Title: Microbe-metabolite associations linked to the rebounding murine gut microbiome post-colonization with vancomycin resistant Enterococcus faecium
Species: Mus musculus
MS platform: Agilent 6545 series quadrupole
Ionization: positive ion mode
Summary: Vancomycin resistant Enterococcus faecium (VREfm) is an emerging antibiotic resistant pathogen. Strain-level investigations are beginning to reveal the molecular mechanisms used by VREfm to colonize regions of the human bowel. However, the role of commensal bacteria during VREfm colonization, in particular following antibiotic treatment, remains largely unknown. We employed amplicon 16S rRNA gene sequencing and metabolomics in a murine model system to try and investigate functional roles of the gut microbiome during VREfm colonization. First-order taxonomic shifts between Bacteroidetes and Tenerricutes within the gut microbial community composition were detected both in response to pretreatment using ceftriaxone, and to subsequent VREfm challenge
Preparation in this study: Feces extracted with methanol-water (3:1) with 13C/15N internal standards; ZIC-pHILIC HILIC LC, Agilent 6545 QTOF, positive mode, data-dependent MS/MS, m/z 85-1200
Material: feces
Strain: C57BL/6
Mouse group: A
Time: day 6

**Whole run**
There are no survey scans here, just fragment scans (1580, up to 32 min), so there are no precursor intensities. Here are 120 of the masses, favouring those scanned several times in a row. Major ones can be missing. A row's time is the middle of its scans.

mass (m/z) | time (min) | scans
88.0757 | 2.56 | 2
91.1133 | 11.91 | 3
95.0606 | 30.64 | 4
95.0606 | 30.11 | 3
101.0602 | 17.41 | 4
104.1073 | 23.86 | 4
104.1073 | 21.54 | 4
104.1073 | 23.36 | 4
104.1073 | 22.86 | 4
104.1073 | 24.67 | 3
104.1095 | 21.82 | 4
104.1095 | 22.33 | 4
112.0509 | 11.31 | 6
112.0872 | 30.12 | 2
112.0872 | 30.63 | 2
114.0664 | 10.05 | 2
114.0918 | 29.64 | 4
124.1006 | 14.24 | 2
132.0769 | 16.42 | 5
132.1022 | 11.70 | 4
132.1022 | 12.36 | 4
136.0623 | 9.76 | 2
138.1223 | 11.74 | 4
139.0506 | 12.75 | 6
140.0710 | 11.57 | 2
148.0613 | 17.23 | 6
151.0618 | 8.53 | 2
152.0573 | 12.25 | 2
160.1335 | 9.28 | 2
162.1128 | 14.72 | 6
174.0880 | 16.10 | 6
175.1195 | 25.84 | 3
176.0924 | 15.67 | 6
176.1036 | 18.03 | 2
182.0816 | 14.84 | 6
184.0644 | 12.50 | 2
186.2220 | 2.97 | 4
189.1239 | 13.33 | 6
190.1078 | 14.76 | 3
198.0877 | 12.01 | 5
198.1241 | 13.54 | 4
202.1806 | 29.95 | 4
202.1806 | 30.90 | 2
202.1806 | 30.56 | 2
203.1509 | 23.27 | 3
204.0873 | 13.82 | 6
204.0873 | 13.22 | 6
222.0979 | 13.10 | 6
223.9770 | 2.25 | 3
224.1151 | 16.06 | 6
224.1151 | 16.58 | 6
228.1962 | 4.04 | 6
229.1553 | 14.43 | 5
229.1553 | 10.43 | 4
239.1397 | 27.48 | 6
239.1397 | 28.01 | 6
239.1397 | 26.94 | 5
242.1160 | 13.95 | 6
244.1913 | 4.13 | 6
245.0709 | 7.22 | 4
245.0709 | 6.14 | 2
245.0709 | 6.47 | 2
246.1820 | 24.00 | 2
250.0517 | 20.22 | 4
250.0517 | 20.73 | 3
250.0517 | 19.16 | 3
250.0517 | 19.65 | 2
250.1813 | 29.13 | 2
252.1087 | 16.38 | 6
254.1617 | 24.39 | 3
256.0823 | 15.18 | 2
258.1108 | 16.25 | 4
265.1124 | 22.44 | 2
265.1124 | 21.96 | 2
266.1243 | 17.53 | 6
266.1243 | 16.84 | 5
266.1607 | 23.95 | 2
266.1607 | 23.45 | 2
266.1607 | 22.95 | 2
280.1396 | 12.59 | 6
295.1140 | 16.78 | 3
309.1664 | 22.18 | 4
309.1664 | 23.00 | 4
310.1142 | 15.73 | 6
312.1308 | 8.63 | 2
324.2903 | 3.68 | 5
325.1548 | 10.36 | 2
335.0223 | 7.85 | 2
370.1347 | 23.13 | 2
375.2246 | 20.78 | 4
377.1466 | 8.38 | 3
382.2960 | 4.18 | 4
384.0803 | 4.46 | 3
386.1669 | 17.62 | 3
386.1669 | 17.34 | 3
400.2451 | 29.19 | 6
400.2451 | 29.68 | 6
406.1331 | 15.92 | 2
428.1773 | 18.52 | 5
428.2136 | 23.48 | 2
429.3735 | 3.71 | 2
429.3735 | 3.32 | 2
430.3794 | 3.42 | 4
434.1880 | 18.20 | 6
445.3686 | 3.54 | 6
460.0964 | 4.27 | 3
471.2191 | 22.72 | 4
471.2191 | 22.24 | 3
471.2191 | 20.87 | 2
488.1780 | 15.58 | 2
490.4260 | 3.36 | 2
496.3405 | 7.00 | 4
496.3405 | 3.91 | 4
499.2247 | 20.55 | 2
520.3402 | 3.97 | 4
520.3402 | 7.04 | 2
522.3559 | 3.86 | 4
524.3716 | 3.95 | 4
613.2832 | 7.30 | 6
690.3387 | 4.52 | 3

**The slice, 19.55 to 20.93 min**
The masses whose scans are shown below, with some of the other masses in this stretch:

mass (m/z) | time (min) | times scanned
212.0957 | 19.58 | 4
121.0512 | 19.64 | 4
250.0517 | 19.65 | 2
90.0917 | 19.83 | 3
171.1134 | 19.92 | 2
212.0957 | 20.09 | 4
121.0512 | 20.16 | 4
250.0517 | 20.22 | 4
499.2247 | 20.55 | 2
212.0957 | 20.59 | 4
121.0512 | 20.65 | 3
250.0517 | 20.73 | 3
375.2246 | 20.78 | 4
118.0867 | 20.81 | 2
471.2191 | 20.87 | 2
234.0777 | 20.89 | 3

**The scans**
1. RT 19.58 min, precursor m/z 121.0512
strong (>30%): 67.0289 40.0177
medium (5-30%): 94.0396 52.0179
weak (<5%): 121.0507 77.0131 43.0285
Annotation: Neutral formula C5H4N4 ([M+H]+); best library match Purine, SMILES c1ncc2nc[nH]c2n1. Compound class: Organoheterocyclic compounds / Imidazopyrimidines.
Assigned peaks: m/z 40.0177 C2H2N+ (C3H3N3 lost); m/z 52.0179 C3H2N+ (C2H3N3 lost); m/z 67.0289 C3H3N2+ (C2H2N2 lost); m/z 94.0396 C4H4N3+ (HCN lost); m/z 121.0507 precursor

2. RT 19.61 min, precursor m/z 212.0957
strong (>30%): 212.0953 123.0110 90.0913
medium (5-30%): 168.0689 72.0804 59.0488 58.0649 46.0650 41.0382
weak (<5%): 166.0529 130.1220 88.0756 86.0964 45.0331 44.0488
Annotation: Ion formula C7H18NO4S+; adduct and structure open. Estimated probability 1.00. Likely class: Organic sulfonic acids and derivatives.
Assigned peaks: m/z 41.0382 C3H5+; m/z 45.0331 C2H5O+ (C5H13NO3S lost); m/z 46.0650 C2H8N+ (C5H10O4S lost); m/z 58.0649 C3H8N+ (C4H10O4S lost); m/z 59.0488 C3H7O+ (C4H11NO3S lost); m/z 72.0804 C4H10N+ (C3H8O4S lost); m/z 86.0964 C5H12N+ (C2H6O4S lost); m/z 88.0756 C4H10NO+ (C3H8O3S lost); m/z 90.0913 C4H12NO+ (C3H6O3S lost); m/z 123.0110 C3H7O3S+ (C4H11NO lost); m/z 168.0689 C5H14NO3S+ (C2H4O lost); m/z 212.0953 precursor

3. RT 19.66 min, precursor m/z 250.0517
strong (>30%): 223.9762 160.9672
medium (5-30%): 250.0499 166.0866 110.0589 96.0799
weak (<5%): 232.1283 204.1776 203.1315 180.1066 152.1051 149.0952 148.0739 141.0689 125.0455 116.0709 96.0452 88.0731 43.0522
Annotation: Ion formula C7H17KNO4S+; adduct and structure open. Another ion of the same compound would help confirm this. Estimated probability 0.94.
Assigned peaks: m/z 96.0799 C6H10N+; m/z 160.9672 C3H6KO3S+ (C4H11NO lost); m/z 250.0499 precursor

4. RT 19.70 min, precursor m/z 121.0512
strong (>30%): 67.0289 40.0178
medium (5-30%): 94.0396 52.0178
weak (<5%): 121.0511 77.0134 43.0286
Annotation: [M+H]+ of Purine (C5H4N4); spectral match. c1ncc2nc[nH]c2n1.
Assigned peaks: m/z 40.0178 C2H2N+ (C3H3N3 lost); m/z 52.0178 C3H2N+ (C2H3N3 lost); m/z 67.0289 C3H3N2+ (C2H2N2 lost); m/z 94.0396 C4H4N3+ (HCN lost); m/z 121.0511 precursor

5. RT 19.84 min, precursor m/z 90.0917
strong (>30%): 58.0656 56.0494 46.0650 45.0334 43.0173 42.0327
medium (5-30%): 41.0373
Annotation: Likely formula C4H11NO ([M+H]+, ion C4H12NO+). Estimated probability 0.96. Likely class: Organonitrogen compounds.
Ranked candidates for C4H11NO [M+H]+: Dimethylethanolamine, CN(C)CCO 35%; something else 65%
Assigned peaks: m/z 43.0173 C2H3O+; m/z 45.0334 C2H5O+ (C2H7N lost); m/z 46.0650 C2H8N+ (C2H4O lost); m/z 56.0494 C3H6N+; m/z 58.0656 C3H8N+ (CH4O lost)

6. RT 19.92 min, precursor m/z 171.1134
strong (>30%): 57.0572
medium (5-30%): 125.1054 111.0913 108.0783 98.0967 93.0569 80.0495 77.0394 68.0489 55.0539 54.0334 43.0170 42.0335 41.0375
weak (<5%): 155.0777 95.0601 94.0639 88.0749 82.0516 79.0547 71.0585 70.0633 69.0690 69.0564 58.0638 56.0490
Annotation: Likely formula C8H14N2O2 ([M+H]+, ion C8H15N2O2+). Estimated probability 0.93.
Assigned peaks: m/z 42.0335 C2H4N+ (C6H11NO2 lost); m/z 43.0170 C2H3O+ (C6H12N2O lost); m/z 54.0334 C3H4N+ (C5H11NO2 lost); m/z 55.0539 C4H7+ (C4H8N2O2 lost); m/z 68.0489 C4H6N+ (C4H9NO2 lost); m/z 77.0394 C6H5+; m/z 80.0495 C5H6N+ (C3H9NO2 lost); m/z 93.0569 C6H7N+•; m/z 95.0601 C5H7N2+ (C3H8O2 lost); m/z 98.0967 C6H12N+ (C2H3NO2 lost); m/z 111.0913 C6H11N2+ (C2H4O2 lost)

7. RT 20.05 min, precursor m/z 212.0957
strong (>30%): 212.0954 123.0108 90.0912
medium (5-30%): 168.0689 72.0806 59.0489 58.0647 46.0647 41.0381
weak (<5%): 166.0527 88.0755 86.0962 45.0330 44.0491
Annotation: Ion formula C7H18NO4S+; adduct and structure open. Estimated probability 1.00. Likely class: Organic sulfonic acids and derivatives.
Assigned peaks: m/z 41.0381 C3H5+; m/z 45.0330 C2H5O+ (C5H13NO3S lost); m/z 46.0647 C2H8N+ (C5H10O4S lost); m/z 58.0647 C3H8N+ (C4H10O4S lost); m/z 59.0489 C3H7O+ (C4H11NO3S lost); m/z 72.0806 C4H10N+ (C3H8O4S lost); m/z 88.0755 C4H10NO+ (C3H8O3S lost); m/z 90.0912 C4H12NO+ (C3H6O3S lost); m/z 123.0108 C3H7O3S+ (C4H11NO lost); m/z 168.0689 C5H14NO3S+ (C2H4O lost); m/z 212.0954 precursor

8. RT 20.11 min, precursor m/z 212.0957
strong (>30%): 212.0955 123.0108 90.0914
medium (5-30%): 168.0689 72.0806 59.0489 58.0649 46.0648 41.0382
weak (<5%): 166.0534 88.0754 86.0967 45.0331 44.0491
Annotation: Ion formula C7H18NO4S+; adduct and structure open. Estimated probability 1.00. Likely class: Organic sulfonic acids and derivatives.
Assigned peaks: m/z 41.0382 C3H5+; m/z 45.0331 C2H5O+ (C5H13NO3S lost); m/z 46.0648 C2H8N+ (C5H10O4S lost); m/z 58.0649 C3H8N+ (C4H10O4S lost); m/z 59.0489 C3H7O+ (C4H11NO3S lost); m/z 72.0806 C4H10N+ (C3H8O4S lost); m/z 88.0754 C4H10NO+ (C3H8O3S lost); m/z 90.0914 C4H12NO+ (C3H6O3S lost); m/z 123.0108 C3H7O3S+ (C4H11NO lost); m/z 168.0689 C5H14NO3S+ (C2H4O lost); m/z 212.0955 precursor

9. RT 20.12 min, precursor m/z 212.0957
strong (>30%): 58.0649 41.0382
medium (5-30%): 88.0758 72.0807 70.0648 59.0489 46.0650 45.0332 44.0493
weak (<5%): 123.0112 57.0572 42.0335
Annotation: Ion formula C7H18NO4S+; adduct and structure open. Estimated probability 0.98. Likely class: Organic sulfonic acids and derivatives.
Assigned peaks: m/z 41.0382 C3H5+; m/z 44.0493 C2H6N+ (C5H12O4S lost); m/z 45.0332 C2H5O+ (C5H13NO3S lost); m/z 46.0650 C2H8N+ (C5H10O4S lost); m/z 58.0649 C3H8N+ (C4H10O4S lost); m/z 59.0489 C3H7O+ (C4H11NO3S lost); m/z 70.0648 C4H8N+; m/z 72.0807 C4H10N+ (C3H8O4S lost); m/z 88.0758 C4H10NO+ (C3H8O3S lost); m/z 123.0112 C3H7O3S+ (C4H11NO lost)

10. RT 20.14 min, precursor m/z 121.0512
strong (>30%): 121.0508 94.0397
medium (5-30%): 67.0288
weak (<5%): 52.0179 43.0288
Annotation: [M+H]+, C5H4N4, c1ncc2nc[nH]c2n1, Purine [level 2] A positional isomer or stereoisomer could give the same spectrum. Belongs to Organoheterocyclic compounds > Imidazopyrimidines.
Assigned peaks: m/z 52.0179 C3H2N+ (C2H3N3 lost); m/z 67.0288 C3H3N2+ (C2H2N2 lost); m/z 94.0397 C4H4N3+ (HCN lost); m/z 121.0508 precursor

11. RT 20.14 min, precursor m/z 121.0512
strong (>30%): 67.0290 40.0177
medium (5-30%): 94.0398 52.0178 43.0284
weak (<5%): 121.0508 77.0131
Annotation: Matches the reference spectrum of Purine. Formula C5H4N4, ion [M+H]+, structure c1ncc2nc[nH]c2n1. Regioisomers cannot be ruled out by MS2.
Assigned peaks: m/z 40.0177 C2H2N+ (C3H3N3 lost); m/z 52.0178 C3H2N+ (C2H3N3 lost); m/z 67.0290 C3H3N2+ (C2H2N2 lost); m/z 94.0398 C4H4N3+ (HCN lost); m/z 121.0508 precursor

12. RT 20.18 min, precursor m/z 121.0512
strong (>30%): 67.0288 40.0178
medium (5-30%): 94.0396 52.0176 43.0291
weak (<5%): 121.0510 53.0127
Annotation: [M+H]+ of Purine (C5H4N4); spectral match. c1ncc2nc[nH]c2n1. Compound class: Organoheterocyclic compounds > Imidazopyrimidines.
Assigned peaks: m/z 40.0178 C2H2N+ (C3H3N3 lost); m/z 52.0176 C3H2N+ (C2H3N3 lost); m/z 67.0288 C3H3N2+ (C2H2N2 lost); m/z 94.0396 C4H4N3+ (HCN lost); m/z 121.0510 precursor

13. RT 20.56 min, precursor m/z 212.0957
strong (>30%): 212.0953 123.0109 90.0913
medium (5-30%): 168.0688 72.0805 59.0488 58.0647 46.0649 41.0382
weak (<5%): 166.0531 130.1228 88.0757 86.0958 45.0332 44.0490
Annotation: Ion formula C7H18NO4S+; adduct and structure open. Estimated probability 1.00. Likely class: Organic sulfonic acids and derivatives.
Assigned peaks: m/z 41.0382 C3H5+; m/z 45.0332 C2H5O+ (C5H13NO3S lost); m/z 46.0649 C2H8N+ (C5H10O4S lost); m/z 58.0647 C3H8N+ (C4H10O4S lost); m/z 59.0488 C3H7O+ (C4H11NO3S lost); m/z 72.0805 C4H10N+ (C3H8O4S lost); m/z 88.0757 C4H10NO+ (C3H8O3S lost); m/z 90.0913 C4H12NO+ (C3H6O3S lost); m/z 123.0109 C3H7O3S+ (C4H11NO lost); m/z 168.0688 C5H14NO3S+ (C2H4O lost); m/z 212.0953 precursor

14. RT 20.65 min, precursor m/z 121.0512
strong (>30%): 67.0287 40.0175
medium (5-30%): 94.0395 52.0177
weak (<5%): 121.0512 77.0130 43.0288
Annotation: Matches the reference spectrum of Purine. Formula C5H4N4, ion [M+H]+, structure c1ncc2nc[nH]c2n1. (Organoheterocyclic compounds / Imidazopyrimidines).
Assigned peaks: m/z 40.0175 C2H2N+ (C3H3N3 lost); m/z 52.0177 C3H2N+ (C2H3N3 lost); m/z 67.0287 C3H3N2+ (C2H2N2 lost); m/z 94.0395 C4H4N3+ (HCN lost); m/z 121.0512 precursor

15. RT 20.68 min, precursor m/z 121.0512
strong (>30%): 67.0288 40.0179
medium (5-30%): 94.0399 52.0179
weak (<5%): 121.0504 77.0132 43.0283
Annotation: Neutral formula C5H4N4 ([M+H]+); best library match Purine, SMILES c1ncc2nc[nH]c2n1.
Assigned peaks: m/z 40.0179 C2H2N+ (C3H3N3 lost); m/z 52.0179 C3H2N+ (C2H3N3 lost); m/z 67.0288 C3H3N2+ (C2H2N2 lost); m/z 94.0399 C4H4N3+ (HCN lost); m/z 121.0504 precursor

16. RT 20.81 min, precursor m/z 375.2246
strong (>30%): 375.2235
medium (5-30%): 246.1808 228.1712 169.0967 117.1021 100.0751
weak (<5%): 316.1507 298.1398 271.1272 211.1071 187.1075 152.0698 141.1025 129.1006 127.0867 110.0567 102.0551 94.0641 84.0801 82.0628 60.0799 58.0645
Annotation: Ion formula C16H31N4O6+; adduct and structure open. Estimated probability 0.93. Likely class: Carboxylic acids and derivatives.
Assigned peaks: m/z 58.0645 C3H8N+; m/z 60.0799 C3H10N+; m/z 84.0801 C5H10N+; m/z 100.0751 C5H10NO+; m/z 102.0551 C4H8NO2+; m/z 117.1021 C5H13N2O+; m/z 127.0867 C6H11N2O+; m/z 152.0698 C8H10NO2+; m/z 169.0967 C8H13N2O2+; m/z 187.1075 C8H15N2O3+ (C8H16N2O3 lost); m/z 228.1712 C11H22N3O2+ (C5H9NO4 lost); m/z 246.1808 C11H24N3O3+ (C5H7NO3 lost); m/z 316.1507 C13H22N3O6+ (C3H9N lost); m/z 375.2235 precursor

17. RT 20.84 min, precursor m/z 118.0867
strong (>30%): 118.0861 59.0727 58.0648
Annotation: Ion formula C5H12NO2+; adduct and structure open. Estimated probability 1.00. Likely class: Carboxylic acids and derivatives.
Assigned peaks: m/z 58.0648 C3H8N+ (C2H4O2 lost); m/z 118.0861 precursor

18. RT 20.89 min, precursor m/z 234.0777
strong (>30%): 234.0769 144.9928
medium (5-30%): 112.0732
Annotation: Likely formula C7H17NO4S ([M+Na]+, ion C7H17NNaO4S+). Estimated probability 0.99. Likely class: Organic sulfonic acids and derivatives.
Ranked candidates for C7H17NO4S [M+Na]+: C[N+](C)(CCO)CCCS(=O)(=O)[O-] 54%; something else 46%
Assigned peaks: m/z 112.0732 C4H11NNaO+ (C3H6O3S lost); m/z 144.9928 C3H6NaO3S+ (C4H11NO lost); m/z 234.0769 precursor

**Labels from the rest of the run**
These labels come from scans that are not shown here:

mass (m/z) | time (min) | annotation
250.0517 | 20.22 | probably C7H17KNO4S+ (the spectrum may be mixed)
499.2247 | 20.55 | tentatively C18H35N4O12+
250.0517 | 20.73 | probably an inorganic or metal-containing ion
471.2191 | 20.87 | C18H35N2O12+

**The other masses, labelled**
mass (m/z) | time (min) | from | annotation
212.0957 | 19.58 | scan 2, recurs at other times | C7H18NO4S+ (perhaps background, or a peak's tail)
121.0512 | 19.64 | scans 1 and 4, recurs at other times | putatively Purine, C5H4N4 [M+H]+ (perhaps background, or a peak's tail)
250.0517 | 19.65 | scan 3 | probably C7H17KNO4S+
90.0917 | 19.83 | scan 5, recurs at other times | probably C4H11NO [M+H]+ (perhaps background, or a peak's tail)
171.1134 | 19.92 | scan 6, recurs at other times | probably C8H14N2O2 [M+H]+ (perhaps background, or a peak's tail)
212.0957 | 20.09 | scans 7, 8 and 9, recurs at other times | C7H18NO4S+ (perhaps background, or a peak's tail)
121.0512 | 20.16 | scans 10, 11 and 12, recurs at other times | putatively Purine, C5H4N4 [M+H]+ (perhaps background, or a peak's tail)
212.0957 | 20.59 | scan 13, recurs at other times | C7H18NO4S+ (perhaps background, or a peak's tail)
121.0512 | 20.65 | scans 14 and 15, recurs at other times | putatively Purine, C5H4N4 [M+H]+ (perhaps background, or a peak's tail)
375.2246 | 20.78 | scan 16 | C16H31N4O6+
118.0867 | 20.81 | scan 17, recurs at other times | C5H12NO2+ (perhaps background, or a peak's tail)
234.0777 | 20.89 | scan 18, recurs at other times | probably C7H17NO4S [M+Na]+ (perhaps background, or a peak's tail)